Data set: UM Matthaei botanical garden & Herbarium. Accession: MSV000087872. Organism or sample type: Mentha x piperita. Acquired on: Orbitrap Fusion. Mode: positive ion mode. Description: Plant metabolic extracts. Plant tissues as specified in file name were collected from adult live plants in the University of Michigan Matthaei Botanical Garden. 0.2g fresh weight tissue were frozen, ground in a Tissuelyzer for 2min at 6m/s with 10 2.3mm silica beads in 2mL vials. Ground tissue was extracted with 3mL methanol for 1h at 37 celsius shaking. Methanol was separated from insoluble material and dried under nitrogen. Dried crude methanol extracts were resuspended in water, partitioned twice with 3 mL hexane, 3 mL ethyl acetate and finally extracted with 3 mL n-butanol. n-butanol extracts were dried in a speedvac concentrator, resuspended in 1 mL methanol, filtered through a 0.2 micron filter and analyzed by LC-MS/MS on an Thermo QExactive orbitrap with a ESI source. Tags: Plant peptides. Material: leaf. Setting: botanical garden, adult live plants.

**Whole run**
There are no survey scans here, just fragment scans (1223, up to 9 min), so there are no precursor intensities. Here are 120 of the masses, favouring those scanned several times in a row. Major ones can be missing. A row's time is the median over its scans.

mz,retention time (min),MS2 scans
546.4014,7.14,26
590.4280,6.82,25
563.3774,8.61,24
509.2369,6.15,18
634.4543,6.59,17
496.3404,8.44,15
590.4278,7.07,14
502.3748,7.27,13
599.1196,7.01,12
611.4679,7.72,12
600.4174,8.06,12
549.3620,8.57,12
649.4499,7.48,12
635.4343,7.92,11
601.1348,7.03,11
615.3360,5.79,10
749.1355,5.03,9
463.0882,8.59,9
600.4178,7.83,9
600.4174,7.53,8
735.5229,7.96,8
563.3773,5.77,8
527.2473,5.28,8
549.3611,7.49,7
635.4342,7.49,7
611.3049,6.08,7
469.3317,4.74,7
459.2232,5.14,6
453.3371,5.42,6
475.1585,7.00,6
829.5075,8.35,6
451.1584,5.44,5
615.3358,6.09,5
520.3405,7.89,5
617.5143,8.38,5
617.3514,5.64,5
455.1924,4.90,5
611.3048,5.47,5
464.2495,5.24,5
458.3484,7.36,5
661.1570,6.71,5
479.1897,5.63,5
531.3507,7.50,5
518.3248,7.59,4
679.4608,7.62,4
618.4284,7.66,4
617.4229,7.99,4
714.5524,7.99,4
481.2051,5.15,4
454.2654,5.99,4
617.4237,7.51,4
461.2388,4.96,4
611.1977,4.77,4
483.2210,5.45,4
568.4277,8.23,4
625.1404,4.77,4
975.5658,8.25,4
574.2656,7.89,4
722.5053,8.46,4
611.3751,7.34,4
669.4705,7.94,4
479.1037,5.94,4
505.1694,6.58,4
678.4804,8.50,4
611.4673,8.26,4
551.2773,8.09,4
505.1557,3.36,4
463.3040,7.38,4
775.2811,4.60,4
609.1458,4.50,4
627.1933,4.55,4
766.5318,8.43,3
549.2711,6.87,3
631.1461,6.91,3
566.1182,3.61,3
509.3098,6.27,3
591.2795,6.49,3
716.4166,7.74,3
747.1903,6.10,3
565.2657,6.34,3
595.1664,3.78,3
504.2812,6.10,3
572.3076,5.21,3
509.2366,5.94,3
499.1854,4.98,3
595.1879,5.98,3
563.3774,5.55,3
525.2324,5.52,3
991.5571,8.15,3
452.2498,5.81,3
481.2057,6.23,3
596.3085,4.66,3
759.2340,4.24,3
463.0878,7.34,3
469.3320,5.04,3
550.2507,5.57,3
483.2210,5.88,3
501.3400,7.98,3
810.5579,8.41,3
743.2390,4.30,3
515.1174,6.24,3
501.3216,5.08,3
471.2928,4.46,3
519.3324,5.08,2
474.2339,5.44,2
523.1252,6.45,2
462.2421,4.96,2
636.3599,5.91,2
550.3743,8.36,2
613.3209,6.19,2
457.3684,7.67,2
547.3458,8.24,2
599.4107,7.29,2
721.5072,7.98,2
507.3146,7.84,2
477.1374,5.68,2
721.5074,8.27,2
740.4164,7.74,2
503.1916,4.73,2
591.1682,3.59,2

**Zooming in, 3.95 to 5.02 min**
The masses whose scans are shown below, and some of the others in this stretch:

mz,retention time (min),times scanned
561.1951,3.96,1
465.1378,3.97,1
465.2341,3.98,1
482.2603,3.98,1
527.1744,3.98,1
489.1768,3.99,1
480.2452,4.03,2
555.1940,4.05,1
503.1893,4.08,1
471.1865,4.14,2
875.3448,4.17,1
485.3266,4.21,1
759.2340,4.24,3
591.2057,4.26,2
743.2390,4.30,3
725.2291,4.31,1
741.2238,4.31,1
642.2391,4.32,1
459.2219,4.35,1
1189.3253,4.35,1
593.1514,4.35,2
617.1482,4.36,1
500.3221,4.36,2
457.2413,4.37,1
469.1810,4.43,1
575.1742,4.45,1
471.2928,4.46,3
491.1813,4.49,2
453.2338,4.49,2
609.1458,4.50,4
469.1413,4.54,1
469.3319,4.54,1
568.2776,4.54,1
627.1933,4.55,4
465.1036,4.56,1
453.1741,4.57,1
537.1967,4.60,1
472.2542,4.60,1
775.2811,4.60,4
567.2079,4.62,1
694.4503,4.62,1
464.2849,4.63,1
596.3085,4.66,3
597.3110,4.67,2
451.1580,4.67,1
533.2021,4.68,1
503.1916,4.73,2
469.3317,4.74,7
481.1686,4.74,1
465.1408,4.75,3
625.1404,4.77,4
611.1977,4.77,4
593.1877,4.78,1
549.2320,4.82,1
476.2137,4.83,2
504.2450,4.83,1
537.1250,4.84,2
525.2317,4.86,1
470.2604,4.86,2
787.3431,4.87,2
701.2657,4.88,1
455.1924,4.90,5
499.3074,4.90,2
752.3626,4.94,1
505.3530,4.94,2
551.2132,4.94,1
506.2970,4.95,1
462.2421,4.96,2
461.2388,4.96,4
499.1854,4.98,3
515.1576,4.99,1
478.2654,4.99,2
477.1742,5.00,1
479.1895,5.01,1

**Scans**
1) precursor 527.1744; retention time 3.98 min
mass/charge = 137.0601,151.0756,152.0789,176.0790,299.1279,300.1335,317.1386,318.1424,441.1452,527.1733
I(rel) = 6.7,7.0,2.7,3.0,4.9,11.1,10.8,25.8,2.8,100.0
Ion formula probably C22H32NaO13+. This scan alone may not settle the call.

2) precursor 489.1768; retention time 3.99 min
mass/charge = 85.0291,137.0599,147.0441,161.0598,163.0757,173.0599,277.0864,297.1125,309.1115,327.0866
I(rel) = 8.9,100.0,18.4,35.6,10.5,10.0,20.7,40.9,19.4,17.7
Ion formula C25H29O10+; adduct and structure open.
Fragment ions: m/z 85.0291 C4H5O2+; m/z 137.0599 C8H9O2+; m/z 147.0441 C9H7O2+; m/z 161.0598 C10H9O2+; m/z 163.0757 C10H11O2+; m/z 173.0599 C11H9O2+; m/z 277.0864 C18H13O3+; m/z 297.1125 C18H17O4+; m/z 309.1115 C19H17O4+; m/z 327.0866 C18H15O6+

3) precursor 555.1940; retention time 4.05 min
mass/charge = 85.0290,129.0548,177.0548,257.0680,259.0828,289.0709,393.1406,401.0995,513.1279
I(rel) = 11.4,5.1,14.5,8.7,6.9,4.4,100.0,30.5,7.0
Losses from the precursor: C6H10O5 to 393.1406. Fragments with one fitting formula: 129.0548 C6H9O3+, 85.0290 C4H5O2+. Formula: undetermined. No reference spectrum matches.

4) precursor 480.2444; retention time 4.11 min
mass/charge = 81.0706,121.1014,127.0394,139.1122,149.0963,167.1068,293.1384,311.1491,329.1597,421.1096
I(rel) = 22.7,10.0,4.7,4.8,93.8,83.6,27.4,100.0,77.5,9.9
C21H38NO11+; most likely C21H34O11 as [M+NH4]+. No structure assigned. Class: Saccharolipids.
Fragment ions: m/z 81.0706 C6H9+; m/z 121.1014 C9H13+; m/z 127.0394 C6H7O3+; m/z 139.1122 C9H15O+; m/z 149.0963 C10H13O+; m/z 167.1068 C10H15O2+; m/z 329.1597 C16H25O7+

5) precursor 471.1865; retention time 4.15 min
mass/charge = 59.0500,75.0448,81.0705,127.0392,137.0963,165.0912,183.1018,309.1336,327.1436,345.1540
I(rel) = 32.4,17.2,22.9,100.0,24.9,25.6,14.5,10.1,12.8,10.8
Ion formula C22H31O11+; adduct and structure open. Class: Saccharolipids.
Fragment ions: m/z 59.0500 C3H7O+; m/z 75.0448 C3H7O2+; m/z 81.0705 C6H9+; m/z 127.0392 C6H7O3+; m/z 137.0963 C9H13O+; m/z 165.0912 C10H13O2+; m/z 183.1018 C10H15O3+; m/z 309.1336 C16H21O6+; m/z 327.1436 C16H23O7+; m/z 345.1540 C16H25O8+

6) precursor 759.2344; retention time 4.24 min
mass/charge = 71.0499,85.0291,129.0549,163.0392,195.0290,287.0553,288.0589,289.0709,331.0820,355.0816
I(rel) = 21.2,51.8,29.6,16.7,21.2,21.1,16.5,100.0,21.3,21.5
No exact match. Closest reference: alpha-Glucosyl Hesperidin, COc1ccc(C2CC(=O)c3c(O)cc(OC4OC(COC5OC(C)C(O)C(O)C5O)C(OC5OC(CO)C(O)C(O)C5O)C(O)C4O)cc3O2)cc1O ([M+H]+ 773.2499), shifted by -14.0157 (-CH2). That gives C33H42O20 ([M+H]+). Most simply one CH2 fewer (demethylated form or lower homolog), position undetermined. The link is tentative.
Fragment ions: m/z 71.0499 C4H7O+; m/z 85.0291 C4H5O2+; m/z 129.0549 C6H9O3+; m/z 163.0392 C9H7O3+; m/z 195.0290 C9H7O5+; m/z 289.0709 C15H13O6+; m/z 331.0820 C17H15O7+; m/z 355.0816 C19H15O7+

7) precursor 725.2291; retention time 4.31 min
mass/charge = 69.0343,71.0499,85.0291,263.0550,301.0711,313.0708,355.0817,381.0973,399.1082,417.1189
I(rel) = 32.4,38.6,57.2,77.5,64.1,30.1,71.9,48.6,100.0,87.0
Tentatively Melitidin, CC1OC(OC2C(Oc3cc(O)c4c(c3)OC(c3ccc(O)cc3)CC4=O)OC(COC(=O)CC(C)(O)CC(=O)O)C(O)C2O)C(O)C(O)C1O or a related isomer (C33H40O18, [M+H]+).
Fragment ions: m/z 69.0343 C4H5O+; m/z 71.0499 C4H7O+; m/z 85.0291 C4H5O2+; m/z 263.0550 C13H11O6+; m/z 301.0711 C16H13O6+; m/z 313.0708 C17H13O6+; m/z 355.0817 C19H15O7+; m/z 381.0973 C21H17O7+; m/z 399.1082 C21H19O8+; m/z 417.1189 C21H21O9+

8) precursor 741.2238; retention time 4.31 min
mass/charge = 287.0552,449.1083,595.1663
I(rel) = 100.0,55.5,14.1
[M+H]+ of C33H40O19: Clitorin, CC1OC(OCC2OC(Oc3c(-c4ccc(O)cc4)oc4cc(O)cc(O)c4c3=O)C(OC3OC(C)C(O)C(O)C3O)C(O)C2O)C(O)C(O)C1O, or an isomer much like it. Class: Flavonoids.
Fragment ions: m/z 287.0552 C15H11O6+; m/z 449.1083 C21H21O11+; m/z 595.1663 C27H31O15+

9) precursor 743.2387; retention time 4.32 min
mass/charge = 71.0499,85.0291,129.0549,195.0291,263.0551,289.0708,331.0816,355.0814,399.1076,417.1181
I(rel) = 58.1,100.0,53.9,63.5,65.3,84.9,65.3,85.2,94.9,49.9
C33H43O19+; most likely C33H42O19 as [M+H]+. No structure assigned. Class: Flavonoids.
Fragment ions: m/z 71.0499 C4H7O+; m/z 85.0291 C4H5O2+; m/z 129.0549 C6H9O3+; m/z 195.0291 C9H7O5+; m/z 263.0551 C13H11O6+; m/z 289.0708 C15H13O6+; m/z 331.0816 C17H15O7+; m/z 355.0814 C19H15O7+; m/z 399.1076 C21H19O8+; m/z 417.1181 C21H21O9+

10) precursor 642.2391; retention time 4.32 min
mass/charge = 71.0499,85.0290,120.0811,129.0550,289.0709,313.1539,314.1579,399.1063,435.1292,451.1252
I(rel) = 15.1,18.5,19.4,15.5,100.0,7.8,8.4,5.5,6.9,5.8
Ion formula probably C29H40NO15+.
Ranked candidates for C29H36O15 [M+NH4]+: Methyl hesperidin, COc1ccc(C2CC(=O)c3c(O)cc(OC4OC(COC5OC(C)C(O)C(O)C5O)C(O)C(O)C4O)cc3O2)cc1OC, p=26%; Hesperidin methylchalcone, COc1ccc(C=CC(=O)c2c(O)cc(OC3OC(COC4OC(C)C(O)C(O)C4O)C(O)C(O)C3O)cc2OC)cc1O, p=8%; COc1cc(O)c2c(c1)OC(c1ccc(O)c(OC)c1)C(OC1OC(COC3OC(C)C(O)C(O)C3O)C(O)C(O)C1O)=C2, p=4%; something else, p=62%
Fragment ions: m/z 71.0499 C4H7O+; m/z 85.0290 C4H5O2+; m/z 129.0550 C6H9O3+; m/z 289.0709 C15H13O6+; m/z 435.1292 C21H23O10+; m/z 451.1252 C21H23O11+

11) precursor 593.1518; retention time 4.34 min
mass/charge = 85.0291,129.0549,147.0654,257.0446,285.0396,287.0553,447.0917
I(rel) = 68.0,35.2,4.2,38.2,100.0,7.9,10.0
C27H29O15+; most likely C27H28O15 as [M+H]+. No structure assigned.
Ranked candidates for C27H28O15 [M+H]+: CC1OC(OCC2OC(Oc3ccc4c(c3)oc3c5ccc(O)c(O)c5oc(=O)c43)C(O)C(O)C2O)C(O)C(O)C1O (in silico), p=9%; CC1OC(OC2C(Oc3ccc4c(c3)oc3c5ccc(O)c(O)c5oc(=O)c43)OC(CO)C(O)C2O)C(O)C(O)C1O (in silico), p=3%; something else, p=88%
Fragment ions: m/z 85.0291 C4H5O2+; m/z 129.0549 C6H9O3+; m/z 147.0654 C6H11O4+; m/z 257.0446 C14H9O5+; m/z 285.0396 C15H9O6+; m/z 287.0553 C15H11O6+; m/z 447.0917 C21H19O11+

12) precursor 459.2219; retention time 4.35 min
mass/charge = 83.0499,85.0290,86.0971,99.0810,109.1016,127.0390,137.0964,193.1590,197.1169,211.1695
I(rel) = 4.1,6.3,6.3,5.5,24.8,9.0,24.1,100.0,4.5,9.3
Ion formula C22H35O10+; adduct and structure open.
Fragment ions: m/z 83.0499 C5H7O+; m/z 85.0290 C4H5O2+; m/z 99.0810 C6H11O+; m/z 109.1016 C8H13+; m/z 127.0390 C6H7O3+; m/z 137.0964 C9H13O+; m/z 193.1590 C13H21O+; m/z 197.1169 C11H17O3+; m/z 211.1695 C13H23O2+

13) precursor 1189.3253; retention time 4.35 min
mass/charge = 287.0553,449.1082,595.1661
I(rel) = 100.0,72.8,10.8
Ion formula C54H61O30+; adduct and structure open. Class: Flavonoids.
Ranked candidates for C27H30O15 [2M+H]+: kaempferol-3-O-rutinoside, CC1OC(OCC2OC(Oc3c(-c4ccc(O)cc4)oc4cc(O)cc(O)c4c3=O)C(O)C(O)C2O)C(O)C(O)C1O, p=18%; Kaempferol-7-O-neohesperidoside, CC1OC(OC2C(Oc3c(-c4ccc(O)cc4)oc4cc(O)cc(O)c4c3=O)OC(CO)C(O)C2O)C(O)C(O)C1O, p=5%; kaempferol 3-O-rhamnoside-7-O-glucoside, CC1OC(Oc2c(-c3ccc(O)cc3)oc3cc(OC4OC(CO)C(O)C(O)C4O)cc(O)c3c2=O)C(O)C(O)C1O, p=4%; Kaempferol 7-O-rutinoside, CC1OC(OCC2OC(Oc3cc(O)c4c(=O)c(O)c(-c5ccc(O)cc5)oc4c3)C(O)C(O)C2O)C(O)C(O)C1O, p=4%; Kaempferol-3-O-glucoside-3''-rhamnoside, CC1OC(OC2C(O)C(CO)OC(Oc3c(-c4ccc(O)cc4)oc4cc(O)cc(O)c4c3=O)C2O)C(O)C(O)C1O, p=3%; something else, p=66%
Fragment ions: m/z 287.0553 C15H11O6+; m/z 449.1082 C21H21O11+

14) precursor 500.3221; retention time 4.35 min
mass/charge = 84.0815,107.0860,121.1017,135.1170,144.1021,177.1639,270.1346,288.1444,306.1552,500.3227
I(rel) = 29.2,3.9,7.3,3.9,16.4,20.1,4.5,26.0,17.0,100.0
Candidate ion formulas, none certain: C26H46NO8+ 0.77. Assuming C26H46NO8+: fragments: 306.1552 C13H24NO7+, 288.1444 C13H22NO6+, 270.1346 C13H20NO5+, 177.1639 C13H21+, 144.1021 C7H14NO2+, 135.1170 C10H15+, 121.1017 C9H13+, 107.0860 C8H11+, 84.0815 C5H10N+. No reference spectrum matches.

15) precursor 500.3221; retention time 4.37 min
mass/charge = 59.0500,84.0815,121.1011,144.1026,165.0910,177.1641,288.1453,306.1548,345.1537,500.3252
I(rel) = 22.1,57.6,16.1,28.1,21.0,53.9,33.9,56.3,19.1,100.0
Candidate ion formulas, none certain: C26H46NO8+ 0.77. Assuming C26H46NO8+: assigned ions: 345.1537 C16H25O8+, 306.1548 C13H24NO7+, 288.1453 C13H22NO6+, 177.1641 C13H21+, 165.0910 C10H13O2+, 144.1026 C7H14NO2+, 121.1011 C9H13+, 84.0815 C5H10N+, 59.0500 C3H7O+. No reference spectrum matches.

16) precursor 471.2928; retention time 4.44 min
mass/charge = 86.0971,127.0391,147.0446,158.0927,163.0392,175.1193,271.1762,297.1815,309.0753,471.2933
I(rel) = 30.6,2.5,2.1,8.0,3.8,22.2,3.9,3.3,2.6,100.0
Ion formula probably C21H39N6O6+.
Fragment ions: m/z 86.0971 C5H12N+; m/z 127.0391 C6H7O3+; m/z 147.0446 C9H7O2+; m/z 158.0927 C6H12N3O2+; m/z 163.0392 C9H7O3+; m/z 175.1193 C6H15N4O2+; m/z 271.1762 C12H23N4O3+; m/z 297.1815 C15H25N2O4+; m/z 471.2933 C21H39N6O6+ precursor

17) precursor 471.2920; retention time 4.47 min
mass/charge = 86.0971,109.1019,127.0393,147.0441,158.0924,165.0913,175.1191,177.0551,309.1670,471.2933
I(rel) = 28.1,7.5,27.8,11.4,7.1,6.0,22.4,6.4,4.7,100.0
Ion formula probably C21H39N6O6+.
Fragment ions: m/z 86.0971 C5H12N+; m/z 109.1019 C8H13+; m/z 127.0393 C6H7O3+; m/z 147.0441 C9H7O2+; m/z 158.0924 C6H12N3O2+; m/z 165.0913 C10H13O2+; m/z 175.1191 C6H15N4O2+; m/z 177.0551 C10H9O3+; m/z 309.1670 C13H21N6O3+; m/z 471.2933 C21H39N6O6+ precursor

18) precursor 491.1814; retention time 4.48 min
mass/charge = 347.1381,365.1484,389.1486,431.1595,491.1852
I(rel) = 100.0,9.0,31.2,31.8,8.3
Losses from the precursor: C2H4O2 to 431.1595. Candidate ion formulas, none certain: C27H27N2O7+ 0.37. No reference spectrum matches.

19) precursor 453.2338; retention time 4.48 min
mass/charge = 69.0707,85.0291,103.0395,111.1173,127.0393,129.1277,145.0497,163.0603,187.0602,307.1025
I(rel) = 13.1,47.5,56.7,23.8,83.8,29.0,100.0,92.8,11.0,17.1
C20H37O11+; most likely C20H36O11 as [M+H]+. No structure assigned.
Fragment ions: m/z 69.0707 C5H9+; m/z 85.0291 C4H5O2+; m/z 103.0395 C4H7O3+; m/z 111.1173 C8H15+; m/z 127.0393 C6H7O3+; m/z 129.1277 C8H17O+; m/z 145.0497 C6H9O4+; m/z 163.0603 C6H11O5+; m/z 187.0602 C8H11O5+; m/z 307.1025 C12H19O9+

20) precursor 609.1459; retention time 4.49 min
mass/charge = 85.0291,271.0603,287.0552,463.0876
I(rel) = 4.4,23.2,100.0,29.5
C27H29O16+; most likely C27H28O16 as [M+H]+. No structure assigned. Class: Flavonoids.
Fragment ions: m/z 85.0291 C4H5O2+; m/z 271.0603 C15H11O5+; m/z 287.0552 C15H11O6+; m/z 463.0876 C21H19O12+

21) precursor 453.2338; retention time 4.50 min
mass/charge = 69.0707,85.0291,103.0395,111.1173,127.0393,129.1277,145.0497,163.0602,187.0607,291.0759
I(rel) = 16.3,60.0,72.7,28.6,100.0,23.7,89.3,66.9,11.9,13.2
C20H37O11+; most likely C20H36O11 as [M+H]+. No structure assigned.
Fragment ions: m/z 69.0707 C5H9+; m/z 85.0291 C4H5O2+; m/z 103.0395 C4H7O3+; m/z 111.1173 C8H15+; m/z 127.0393 C6H7O3+; m/z 129.1277 C8H17O+; m/z 145.0497 C6H9O4+; m/z 163.0602 C6H11O5+; m/z 187.0607 C8H11O5+

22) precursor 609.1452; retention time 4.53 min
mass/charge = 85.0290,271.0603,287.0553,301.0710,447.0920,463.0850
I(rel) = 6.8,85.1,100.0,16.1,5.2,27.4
C27H29O16+; most likely C27H28O16 as [M+H]+. No structure assigned. Class: Flavonoids.
Fragment ions: m/z 85.0290 C4H5O2+; m/z 271.0603 C15H11O5+; m/z 287.0553 C15H11O6+; m/z 301.0710 C16H13O6+; m/z 447.0920 C21H19O11+

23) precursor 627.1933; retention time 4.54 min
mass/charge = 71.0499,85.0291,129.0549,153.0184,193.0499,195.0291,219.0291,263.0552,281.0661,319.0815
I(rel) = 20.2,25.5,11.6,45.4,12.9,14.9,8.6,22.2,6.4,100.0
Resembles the [M+H]+ spectrum of Methyl hesperidin (COc1ccc(C2CC(=O)c3c(O)cc(OC4OC(COC5OC(C)C(O)C(O)C5O)C(O)C(O)C4O)cc3O2)cc1OC, m/z 625.2127); the precursor differs by +O -CH2. Ion C28H35O16+, neutral C28H34O16. The formula is firmer than the structure.
Fragment ions: m/z 71.0499 C4H7O+; m/z 85.0291 C4H5O2+; m/z 129.0549 C6H9O3+; m/z 153.0184 C7H5O4+; m/z 193.0499 C10H9O4+; m/z 195.0291 C9H7O5+; m/z 219.0291 C11H7O5+; m/z 263.0552 C13H11O6+; m/z 281.0661 C13H13O7+; m/z 319.0815 C16H15O7+

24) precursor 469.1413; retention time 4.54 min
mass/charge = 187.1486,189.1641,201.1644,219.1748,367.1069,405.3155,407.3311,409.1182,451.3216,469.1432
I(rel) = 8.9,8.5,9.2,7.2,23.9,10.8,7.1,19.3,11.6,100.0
Formula: undetermined. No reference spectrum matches.

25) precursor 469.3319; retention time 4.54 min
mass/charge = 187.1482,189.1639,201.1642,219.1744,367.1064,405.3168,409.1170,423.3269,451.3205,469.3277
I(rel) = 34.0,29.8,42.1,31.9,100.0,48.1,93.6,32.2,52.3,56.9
Ion formula C30H45O4+; adduct and structure open.
Fragment ions: m/z 187.1482 C14H19+; m/z 189.1639 C14H21+; m/z 201.1642 C15H21+; m/z 219.1744 C15H23O+; m/z 405.3168 C29H41O+ (loss of CH2O2 + H2O); m/z 423.3269 C29H43O2+ (loss of CH2O2); m/z 451.3205 C30H43O3+ (loss of H2O); m/z 469.3277 C30H45O4+ precursor

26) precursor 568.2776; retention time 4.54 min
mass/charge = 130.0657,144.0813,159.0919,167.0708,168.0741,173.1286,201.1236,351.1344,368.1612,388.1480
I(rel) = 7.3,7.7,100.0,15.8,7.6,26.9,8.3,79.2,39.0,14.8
Ion formula probably C29H38N5O7+.
Fragment ions: m/z 130.0657 C9H8N+; m/z 144.0813 C10H10N+; m/z 159.0919 C10H11N2+; m/z 167.0708 C9H11O3+; m/z 173.1286 C8H17N2O2+; m/z 201.1236 C9H17N2O3+; m/z 351.1344 C20H19N2O4+; m/z 368.1612 C20H22N3O4+

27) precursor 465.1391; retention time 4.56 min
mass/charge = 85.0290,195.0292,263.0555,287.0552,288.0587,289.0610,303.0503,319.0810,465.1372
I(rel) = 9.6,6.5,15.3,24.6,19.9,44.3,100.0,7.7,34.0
C22H25O11+; most likely C22H24O11 as [M+H]+. No structure assigned. Class: Benzopyrans.
Fragment ions: m/z 85.0290 C4H5O2+; m/z 195.0292 C9H7O5+; m/z 263.0555 C13H11O6+; m/z 287.0552 C15H11O6+; m/z 303.0503 C15H11O7+; m/z 319.0810 C16H15O7+; m/z 465.1372 C22H25O11+ precursor

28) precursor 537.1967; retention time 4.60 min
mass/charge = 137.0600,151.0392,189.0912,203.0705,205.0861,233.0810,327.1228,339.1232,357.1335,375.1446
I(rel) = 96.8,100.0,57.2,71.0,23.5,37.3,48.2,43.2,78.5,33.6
C26H33O12+; most likely C26H32O12 as [M+H]+. No structure assigned. Class: Lignan glycosides.
Ranked candidates for C26H32O12 [M+H]+: 1-Hydroxypinoresinol 1-O-glucoside, COc1cc(C2OCC3(OC4OC(CO)C(O)C(O)C4O)C(c4ccc(O)c(OC)c4)OCC23)ccc1O, p=22%; COc1cc(C2OCC(C(=O)c3ccc(OC4OC(CO)C(O)C(O)C4O)c(OC)c3)C2CO)ccc1O, p=7%; something else, p=71%
Fragment ions: m/z 137.0600 C8H9O2+; m/z 151.0392 C8H7O3+; m/z 189.0912 C12H13O2+; m/z 203.0705 C12H11O3+; m/z 205.0861 C12H13O3+; m/z 233.0810 C13H13O4+; m/z 327.1228 C19H19O5+; m/z 339.1232 C20H19O5+; m/z 357.1335 C20H21O6+; m/z 375.1446 C20H23O7+

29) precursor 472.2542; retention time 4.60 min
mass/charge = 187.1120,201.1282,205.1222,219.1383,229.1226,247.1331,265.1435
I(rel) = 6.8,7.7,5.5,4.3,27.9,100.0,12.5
C23H38NO9+; most likely C23H34O9 as [M+NH4]+. No structure assigned. Class: Prenol lipids.
Fragment ions: m/z 187.1120 C13H15O+; m/z 201.1282 C14H17O+; m/z 205.1222 C13H17O2+; m/z 219.1383 C14H19O2+; m/z 229.1226 C15H17O2+; m/z 247.1331 C15H19O3+; m/z 265.1435 C15H21O4+

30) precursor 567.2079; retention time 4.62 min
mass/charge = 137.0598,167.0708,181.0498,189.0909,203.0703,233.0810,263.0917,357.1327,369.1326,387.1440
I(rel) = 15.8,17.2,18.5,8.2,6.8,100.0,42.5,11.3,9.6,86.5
C27H35O13+; most likely C27H34O13 as [M+H]+. No structure assigned. Class: Lignan glycosides.
Ranked candidates for C27H34O13 [M+H]+: Fraxiresinol 1-O-glucoside, COc1cc(C2OCC3(OC4OC(CO)C(O)C(O)C4O)C(c4cc(OC)c(O)c(OC)c4)OCC23)ccc1O, p=19%; COc1cc(CC2C(=O)OCC2C(O)c2cc(OC)c(OC3OC(CO)C(O)C(O)C3O)c(OC)c2)ccc1O, p=3%; something else, p=78%
Fragment ions: m/z 137.0598 C8H9O2+; m/z 167.0708 C9H11O3+; m/z 181.0498 C9H9O4+; m/z 189.0909 C12H13O2+; m/z 203.0703 C12H11O3+; m/z 233.0810 C13H13O4+; m/z 263.0917 C14H15O5+; m/z 357.1327 C20H21O6+; m/z 369.1326 C21H21O6+; m/z 387.1440 C21H23O7+

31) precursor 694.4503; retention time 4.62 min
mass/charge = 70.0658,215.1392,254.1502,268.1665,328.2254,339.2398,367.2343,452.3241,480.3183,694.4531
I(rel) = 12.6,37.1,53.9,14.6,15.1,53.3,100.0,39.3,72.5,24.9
Ion formula probably C34H60N7O8+.
Fragment ions: m/z 70.0658 C4H8N+; m/z 215.1392 C10H19N2O3+; m/z 254.1502 C12H20N3O3+; m/z 268.1665 C13H22N3O3+; m/z 328.2254 C17H26N7+; m/z 480.3183 C24H42N5O5+; m/z 694.4531 C34H60N7O8+ precursor

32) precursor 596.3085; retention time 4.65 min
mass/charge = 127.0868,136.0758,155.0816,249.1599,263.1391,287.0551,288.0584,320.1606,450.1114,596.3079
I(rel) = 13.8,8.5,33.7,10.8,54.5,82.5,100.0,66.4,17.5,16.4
Fragments with one fitting formula: 127.0868 C6H11N2O+. Candidate ion formulas, none certain: C31H42N5O7+ 0.21. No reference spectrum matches.

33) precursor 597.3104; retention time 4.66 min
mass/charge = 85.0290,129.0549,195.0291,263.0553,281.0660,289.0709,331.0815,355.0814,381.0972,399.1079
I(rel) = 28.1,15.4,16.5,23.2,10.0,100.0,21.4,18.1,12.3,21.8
Fragments with one fitting formula: 129.0549 C6H9O3+, 85.0290 C4H5O2+. Formula: undetermined. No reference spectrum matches.

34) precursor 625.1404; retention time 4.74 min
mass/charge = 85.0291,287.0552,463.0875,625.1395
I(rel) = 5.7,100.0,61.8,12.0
Tentatively Luteolin 7-glucuronide-3'-glucoside, O=C(O)C1OC(Oc2cc(O)c3c(=O)cc(-c4ccc(O)c(OC5OC(CO)C(O)C(O)C5O)c4)oc3c2)C(O)C(O)C1O or a related isomer (C27H28O17, [M+H]+). Class: Flavonoids.
Ranked candidates for C27H28O17 [M+H]+: Luteolin 7-glucuronide-3'-glucoside, O=C(O)C1OC(Oc2cc(O)c3c(=O)cc(-c4ccc(O)c(OC5OC(CO)C(O)C(O)C5O)c4)oc3c2)C(O)C(O)C1O, p=8%; Luteolin 4'-glucoside 7-galacturonide, O=C(O)C1OC(Oc2cc(O)c3c(=O)cc(-c4ccc(OC5OC(CO)C(O)C(O)C5O)c(O)c4)oc3c2)C(O)C(O)C1O, p=7%; something else, p=85%
Fragment ions: m/z 85.0291 C4H5O2+; m/z 287.0552 C15H11O6+; m/z 463.0875 C21H19O12+; m/z 625.1395 C27H29O17+ precursor

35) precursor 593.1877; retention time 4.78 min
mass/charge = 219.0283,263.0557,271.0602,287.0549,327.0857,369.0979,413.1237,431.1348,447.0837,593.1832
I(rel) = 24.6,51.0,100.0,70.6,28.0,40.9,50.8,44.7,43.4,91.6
Losses from the precursor: C6H10O5 to 431.1348, C6H12O6 to 413.1237. Formula: undetermined. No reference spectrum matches.

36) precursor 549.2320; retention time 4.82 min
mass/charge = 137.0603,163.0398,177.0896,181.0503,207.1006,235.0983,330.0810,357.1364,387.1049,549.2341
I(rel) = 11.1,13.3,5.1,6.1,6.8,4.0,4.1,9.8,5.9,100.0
Candidate ion formulas, none certain: C22H38N4O10P+ 0.09. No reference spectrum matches.

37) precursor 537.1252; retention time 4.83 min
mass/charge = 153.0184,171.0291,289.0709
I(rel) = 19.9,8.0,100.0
Ion formula C24H25O14+; adduct and structure open. Class: Flavonoids.
Fragment ions: m/z 153.0184 C7H5O4+; m/z 171.0291 C7H7O5+; m/z 289.0709 C15H13O6+

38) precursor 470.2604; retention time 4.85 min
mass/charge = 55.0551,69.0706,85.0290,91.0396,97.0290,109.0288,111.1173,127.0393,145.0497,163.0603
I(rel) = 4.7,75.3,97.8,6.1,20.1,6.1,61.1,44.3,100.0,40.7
C20H40NO11+; most likely C20H36O11 as [M+NH4]+. No structure assigned. Class: Fatty Acyls.
Fragment ions: m/z 55.0551 C4H7+; m/z 69.0706 C5H9+; m/z 85.0290 C4H5O2+; m/z 91.0396 C3H7O3+; m/z 97.0290 C5H5O2+; m/z 109.0288 C6H5O2+; m/z 111.1173 C8H15+; m/z 127.0393 C6H7O3+; m/z 145.0497 C6H9O4+; m/z 163.0603 C6H11O5+

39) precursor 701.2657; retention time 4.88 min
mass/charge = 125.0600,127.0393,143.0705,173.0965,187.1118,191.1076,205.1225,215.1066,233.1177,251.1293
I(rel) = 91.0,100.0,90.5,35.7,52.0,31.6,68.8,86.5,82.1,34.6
Ion formula probably C32H45O17+.
Fragment ions: m/z 125.0600 C7H9O2+; m/z 127.0393 C6H7O3+; m/z 143.0705 C7H11O3+; m/z 173.0965 C12H13O+; m/z 187.1118 C13H15O+; m/z 191.1076 C12H15O2+; m/z 205.1225 C13H17O2+; m/z 215.1066 C14H15O2+; m/z 233.1177 C14H17O3+; m/z 251.1293 C14H19O4+

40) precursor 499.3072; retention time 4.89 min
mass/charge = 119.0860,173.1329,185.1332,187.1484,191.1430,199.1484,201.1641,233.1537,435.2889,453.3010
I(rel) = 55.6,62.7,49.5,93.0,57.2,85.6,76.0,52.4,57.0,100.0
Ion formula probably C30H43O6+.
Fragment ions: m/z 119.0860 C9H11+; m/z 173.1329 C13H17+; m/z 185.1332 C14H17+; m/z 187.1484 C14H19+; m/z 191.1430 C13H19O+; m/z 199.1484 C15H19+; m/z 201.1641 C15H21+; m/z 233.1537 C15H21O2+; m/z 435.2889 C29H39O3+ (loss of CH2O2 + H2O); m/z 453.3010 C29H41O4+ (loss of CH2O2)

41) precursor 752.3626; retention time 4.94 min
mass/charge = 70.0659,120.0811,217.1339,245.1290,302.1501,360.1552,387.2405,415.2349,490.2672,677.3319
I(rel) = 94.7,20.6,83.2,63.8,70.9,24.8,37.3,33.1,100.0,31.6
C37H50N7O10+; most likely C37H49N7O10 as [M+H]+. No structure assigned.
Ranked candidates: CC(C)CC(NC(=O)C(Cc1ccccc1)NC(=O)C1CCCN1C(=O)C(CC(N)=O)NC(=O)C(Cc1ccccc1)NC(=O)C(N)CC(=O)O)C(=O)O as [M+H]+ (in silico), p=11%; CC(C)CC1NC(=O)C(Cc2ccccc2)NC(=O)C2CCCN2C(=O)C(CC(=O)O)NC(=O)C(Cc2ccccc2)NC(=O)C(CC(=O)O)NC1=O as [M+NH4]+, p=10%; something else, p=79%
Fragment ions: m/z 70.0659 C4H8N+; m/z 120.0811 C8H10N+; m/z 217.1339 C13H17N2O+; m/z 245.1290 C14H17N2O2+; m/z 302.1501 C16H20N3O3+; m/z 360.1552 C18H22N3O5+; m/z 387.2405 C21H31N4O3+; m/z 677.3319 C35H45N6O8+ (loss of C2H5NO2)

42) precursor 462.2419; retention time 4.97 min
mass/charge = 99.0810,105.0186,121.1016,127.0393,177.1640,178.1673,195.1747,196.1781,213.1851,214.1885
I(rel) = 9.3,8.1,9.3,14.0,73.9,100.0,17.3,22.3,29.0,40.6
Ion formula C22H37O10+; adduct and structure open. The selected precursor is its M+1 isotope peak.

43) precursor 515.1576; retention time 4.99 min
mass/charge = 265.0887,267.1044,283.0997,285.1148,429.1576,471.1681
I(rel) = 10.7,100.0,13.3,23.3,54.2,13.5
Losses from the precursor: CO2 to 471.1681, C3H2O3 to 429.1576. Candidate ion formulas, none certain: C23H31O11S+ 0.85. If right, neutral C23H30O11S, [M+H]+. Assuming C23H31O11S+: assigned ions: 471.1681 C22H31O9S+, 429.1576 C20H29O8S+, 285.1148 C14H21O4S+, 283.0997 C14H19O4S+, 267.1044 C14H19O3S+, 265.0887 C14H17O3S+. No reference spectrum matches.

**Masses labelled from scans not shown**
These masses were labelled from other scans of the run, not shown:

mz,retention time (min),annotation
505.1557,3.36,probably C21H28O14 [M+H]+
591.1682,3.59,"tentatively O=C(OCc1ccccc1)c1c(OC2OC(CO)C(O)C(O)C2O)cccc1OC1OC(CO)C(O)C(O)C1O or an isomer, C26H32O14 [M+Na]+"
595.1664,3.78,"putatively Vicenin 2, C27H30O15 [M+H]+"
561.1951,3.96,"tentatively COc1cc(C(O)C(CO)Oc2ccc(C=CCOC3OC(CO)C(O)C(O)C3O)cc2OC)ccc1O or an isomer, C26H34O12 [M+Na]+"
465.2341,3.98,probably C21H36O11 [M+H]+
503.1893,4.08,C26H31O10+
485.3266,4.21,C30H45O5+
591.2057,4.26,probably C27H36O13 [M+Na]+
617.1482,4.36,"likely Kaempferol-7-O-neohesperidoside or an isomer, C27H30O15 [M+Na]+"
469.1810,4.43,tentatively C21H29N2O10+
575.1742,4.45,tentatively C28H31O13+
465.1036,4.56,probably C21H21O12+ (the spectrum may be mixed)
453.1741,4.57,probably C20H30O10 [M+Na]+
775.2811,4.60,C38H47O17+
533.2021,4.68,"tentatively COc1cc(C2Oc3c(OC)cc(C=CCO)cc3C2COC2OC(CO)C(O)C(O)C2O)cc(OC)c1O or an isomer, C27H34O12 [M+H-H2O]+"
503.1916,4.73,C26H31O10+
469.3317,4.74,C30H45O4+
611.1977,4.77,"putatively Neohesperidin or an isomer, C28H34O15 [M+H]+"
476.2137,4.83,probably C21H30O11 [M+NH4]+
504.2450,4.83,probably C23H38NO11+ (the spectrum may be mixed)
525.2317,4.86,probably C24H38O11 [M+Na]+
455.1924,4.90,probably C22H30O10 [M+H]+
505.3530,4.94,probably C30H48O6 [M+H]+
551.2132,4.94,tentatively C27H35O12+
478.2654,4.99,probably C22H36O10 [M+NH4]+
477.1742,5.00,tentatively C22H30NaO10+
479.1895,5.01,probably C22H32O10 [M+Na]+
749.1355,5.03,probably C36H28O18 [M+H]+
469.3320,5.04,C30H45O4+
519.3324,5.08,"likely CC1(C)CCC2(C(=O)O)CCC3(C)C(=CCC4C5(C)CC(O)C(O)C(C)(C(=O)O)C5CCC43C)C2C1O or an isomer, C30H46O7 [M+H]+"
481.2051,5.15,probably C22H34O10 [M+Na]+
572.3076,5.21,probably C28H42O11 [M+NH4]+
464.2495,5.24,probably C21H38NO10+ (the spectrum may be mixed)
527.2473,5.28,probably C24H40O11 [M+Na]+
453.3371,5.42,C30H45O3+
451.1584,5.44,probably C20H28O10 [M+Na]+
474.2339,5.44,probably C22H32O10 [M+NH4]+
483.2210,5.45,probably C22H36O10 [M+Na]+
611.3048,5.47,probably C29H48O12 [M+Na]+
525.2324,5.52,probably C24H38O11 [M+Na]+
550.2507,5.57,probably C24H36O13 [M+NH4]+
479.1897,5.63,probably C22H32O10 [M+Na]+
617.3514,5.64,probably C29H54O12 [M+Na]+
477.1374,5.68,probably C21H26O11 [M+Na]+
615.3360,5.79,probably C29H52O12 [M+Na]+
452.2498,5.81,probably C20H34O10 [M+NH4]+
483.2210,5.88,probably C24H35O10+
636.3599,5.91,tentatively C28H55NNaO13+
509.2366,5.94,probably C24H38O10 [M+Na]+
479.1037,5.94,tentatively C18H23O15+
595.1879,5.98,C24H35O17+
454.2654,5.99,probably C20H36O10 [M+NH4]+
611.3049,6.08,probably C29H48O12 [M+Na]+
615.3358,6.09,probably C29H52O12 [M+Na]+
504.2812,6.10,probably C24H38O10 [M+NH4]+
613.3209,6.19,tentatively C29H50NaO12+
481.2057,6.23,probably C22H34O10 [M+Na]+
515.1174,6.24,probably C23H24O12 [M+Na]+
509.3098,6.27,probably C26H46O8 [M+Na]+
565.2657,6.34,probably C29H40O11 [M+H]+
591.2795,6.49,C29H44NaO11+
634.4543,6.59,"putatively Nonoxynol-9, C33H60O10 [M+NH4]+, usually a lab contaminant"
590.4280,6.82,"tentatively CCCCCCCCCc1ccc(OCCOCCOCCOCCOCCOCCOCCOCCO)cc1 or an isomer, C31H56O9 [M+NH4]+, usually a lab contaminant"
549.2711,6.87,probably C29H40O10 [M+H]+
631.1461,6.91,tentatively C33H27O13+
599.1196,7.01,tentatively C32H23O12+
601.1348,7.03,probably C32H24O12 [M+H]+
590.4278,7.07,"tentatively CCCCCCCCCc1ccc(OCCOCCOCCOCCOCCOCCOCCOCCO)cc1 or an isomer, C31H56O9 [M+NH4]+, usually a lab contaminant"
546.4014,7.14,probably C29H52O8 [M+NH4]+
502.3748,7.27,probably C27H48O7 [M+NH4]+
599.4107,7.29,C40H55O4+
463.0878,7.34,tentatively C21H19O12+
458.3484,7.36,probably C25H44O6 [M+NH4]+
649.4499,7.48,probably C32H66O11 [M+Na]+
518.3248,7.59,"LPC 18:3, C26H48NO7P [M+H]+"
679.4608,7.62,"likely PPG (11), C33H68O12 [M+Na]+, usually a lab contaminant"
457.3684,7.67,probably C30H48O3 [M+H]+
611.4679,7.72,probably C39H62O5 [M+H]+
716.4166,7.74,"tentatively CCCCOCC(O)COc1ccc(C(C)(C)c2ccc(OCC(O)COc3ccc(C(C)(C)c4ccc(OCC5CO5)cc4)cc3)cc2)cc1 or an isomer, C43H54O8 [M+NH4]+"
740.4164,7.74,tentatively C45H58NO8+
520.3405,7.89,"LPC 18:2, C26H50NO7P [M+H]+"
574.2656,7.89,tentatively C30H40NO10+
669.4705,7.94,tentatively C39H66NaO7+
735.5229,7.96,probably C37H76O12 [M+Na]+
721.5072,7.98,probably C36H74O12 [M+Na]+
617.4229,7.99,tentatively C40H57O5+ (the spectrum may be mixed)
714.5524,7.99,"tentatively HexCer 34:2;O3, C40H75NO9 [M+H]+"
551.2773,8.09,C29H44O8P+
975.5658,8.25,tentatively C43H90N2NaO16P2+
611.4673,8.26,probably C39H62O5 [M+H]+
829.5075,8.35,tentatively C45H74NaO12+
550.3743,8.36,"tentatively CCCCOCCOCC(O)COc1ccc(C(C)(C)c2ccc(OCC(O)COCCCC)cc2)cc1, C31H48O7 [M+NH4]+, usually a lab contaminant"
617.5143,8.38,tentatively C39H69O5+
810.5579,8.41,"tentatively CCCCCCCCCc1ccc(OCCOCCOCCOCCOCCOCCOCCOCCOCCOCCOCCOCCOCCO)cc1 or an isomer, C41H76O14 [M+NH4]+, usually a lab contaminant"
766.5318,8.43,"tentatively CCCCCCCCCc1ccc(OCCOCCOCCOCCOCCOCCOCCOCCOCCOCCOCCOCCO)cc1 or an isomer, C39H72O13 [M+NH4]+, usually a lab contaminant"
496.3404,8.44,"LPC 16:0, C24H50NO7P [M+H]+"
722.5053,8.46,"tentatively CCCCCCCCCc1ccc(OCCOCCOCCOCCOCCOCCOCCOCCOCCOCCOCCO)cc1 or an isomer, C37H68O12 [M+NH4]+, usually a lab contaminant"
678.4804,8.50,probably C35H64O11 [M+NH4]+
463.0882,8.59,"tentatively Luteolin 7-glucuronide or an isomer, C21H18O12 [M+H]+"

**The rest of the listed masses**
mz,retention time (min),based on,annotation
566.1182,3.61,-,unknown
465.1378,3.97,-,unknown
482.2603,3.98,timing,probably [M+NH4]+ of the molecule that gives 465.2341 (C21H36O11)
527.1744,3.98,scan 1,tentatively C22H32NaO13+
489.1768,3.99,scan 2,C25H29O10+
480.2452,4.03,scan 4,probably C21H34O11 [M+NH4]+
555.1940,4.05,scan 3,unknown
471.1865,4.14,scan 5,C22H31O11+
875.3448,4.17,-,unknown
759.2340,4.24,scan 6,probably C33H42O20 [M+H]+
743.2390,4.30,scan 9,probably C33H42O19 [M+H]+
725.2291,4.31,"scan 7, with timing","tentatively Melitidin or an isomer, C33H40O18 [M+H]+, though it may just be [M+H-H2O]+ of the molecule that gives 743.2390 (C33H42O19)"
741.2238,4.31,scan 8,"Clitorin or an isomer, C33H40O19 [M+H]+"
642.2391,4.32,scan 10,tentatively C29H40NO15+
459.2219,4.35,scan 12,C22H35O10+
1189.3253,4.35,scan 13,C54H61O30+
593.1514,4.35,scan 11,probably C27H28O15 [M+H]+
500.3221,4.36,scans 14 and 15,unknown
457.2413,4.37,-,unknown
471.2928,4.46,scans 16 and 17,tentatively C21H39N6O6+
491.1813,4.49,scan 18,unknown
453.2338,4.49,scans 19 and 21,probably C20H36O11 [M+H]+
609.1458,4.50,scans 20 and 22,probably C27H28O16 [M+H]+
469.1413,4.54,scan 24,unknown
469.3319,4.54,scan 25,C30H45O4+
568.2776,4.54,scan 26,tentatively C29H38N5O7+
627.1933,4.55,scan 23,probably C28H34O16 [M+H]+
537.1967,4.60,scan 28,probably C26H32O12 [M+H]+
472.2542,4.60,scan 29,probably C23H34O9 [M+NH4]+
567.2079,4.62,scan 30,probably C27H34O13 [M+H]+
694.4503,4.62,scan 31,tentatively C34H60N7O8+
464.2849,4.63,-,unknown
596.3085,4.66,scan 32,unknown
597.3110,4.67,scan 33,unknown
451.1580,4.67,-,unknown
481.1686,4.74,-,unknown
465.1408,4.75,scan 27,probably C22H24O11 [M+H]+
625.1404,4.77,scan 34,"tentatively Luteolin 7-glucuronide-3'-glucoside or an isomer, C27H28O17 [M+H]+"
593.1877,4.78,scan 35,unknown
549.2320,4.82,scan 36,unknown
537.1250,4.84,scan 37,C24H25O14+
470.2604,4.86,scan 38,probably C20H36O11 [M+NH4]+
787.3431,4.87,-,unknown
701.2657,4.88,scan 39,tentatively C32H45O17+
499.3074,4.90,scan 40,tentatively C30H43O6+
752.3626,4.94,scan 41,probably C37H49N7O10 [M+H]+
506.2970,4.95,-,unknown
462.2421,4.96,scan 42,perhaps an isotope peak of C22H37O10+
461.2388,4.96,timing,probably [M+H]+ of the molecule that gives 478.2654 (C22H36O10)
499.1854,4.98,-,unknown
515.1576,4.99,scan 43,unknown
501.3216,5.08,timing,probably [M+H-H2O]+ of the molecule that gives 519.3324 (C30H46O7)
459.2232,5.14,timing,probably [M+H]+ of the molecule that gives 481.2051 (C22H34O10)
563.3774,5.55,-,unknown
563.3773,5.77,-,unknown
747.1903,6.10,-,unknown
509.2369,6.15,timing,probably [M+Na]+ of the molecule that gives 504.2812 (C24H38O10)
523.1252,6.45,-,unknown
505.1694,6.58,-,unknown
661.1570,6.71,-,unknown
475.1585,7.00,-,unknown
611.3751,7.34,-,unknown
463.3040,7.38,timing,probably [M+Na]+ of the molecule that gives 458.3484 (C25H44O6)
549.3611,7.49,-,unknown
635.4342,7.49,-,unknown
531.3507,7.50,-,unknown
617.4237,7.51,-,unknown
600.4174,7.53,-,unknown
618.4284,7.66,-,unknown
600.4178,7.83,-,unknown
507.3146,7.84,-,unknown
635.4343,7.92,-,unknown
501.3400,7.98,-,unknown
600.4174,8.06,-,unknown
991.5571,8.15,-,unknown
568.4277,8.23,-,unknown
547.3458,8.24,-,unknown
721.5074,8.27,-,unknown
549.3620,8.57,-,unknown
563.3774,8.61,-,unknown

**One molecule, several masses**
- At 3.98 min, 2 masses probably come from one molecule, C21H36O11: 465.2341 [M+H]+ and 482.2603 [M+NH4]+.
- At 4.99 min, 2 masses probably come from one molecule, C22H36O10: 478.2654 [M+NH4]+ and 461.2388 [M+H]+.
- At 5.08 min, 2 masses probably come from one molecule, likely CC1(C)CCC2(C(=O)O)CCC3(C)C(=CCC4C5(C)CC(O)C(O)C(C)(C(=O)O)C5CCC43C)C2C1O or an isomer (C30H46O7): 519.3324 [M+H]+ and 501.3216 [M+H-H2O]+.
- At 5.15 min, 2 masses probably come from one molecule, C22H34O10: 481.2051 [M+Na]+ and 459.2232 [M+H]+.
- At 6.10 min, 2 masses probably come from one molecule, C24H38O10: 504.2812 [M+NH4]+ and 509.2369 [M+Na]+.
- At 7.36 min, 2 masses probably come from one molecule, C25H44O6: 458.3484 [M+NH4]+ and 463.3040 [M+Na]+.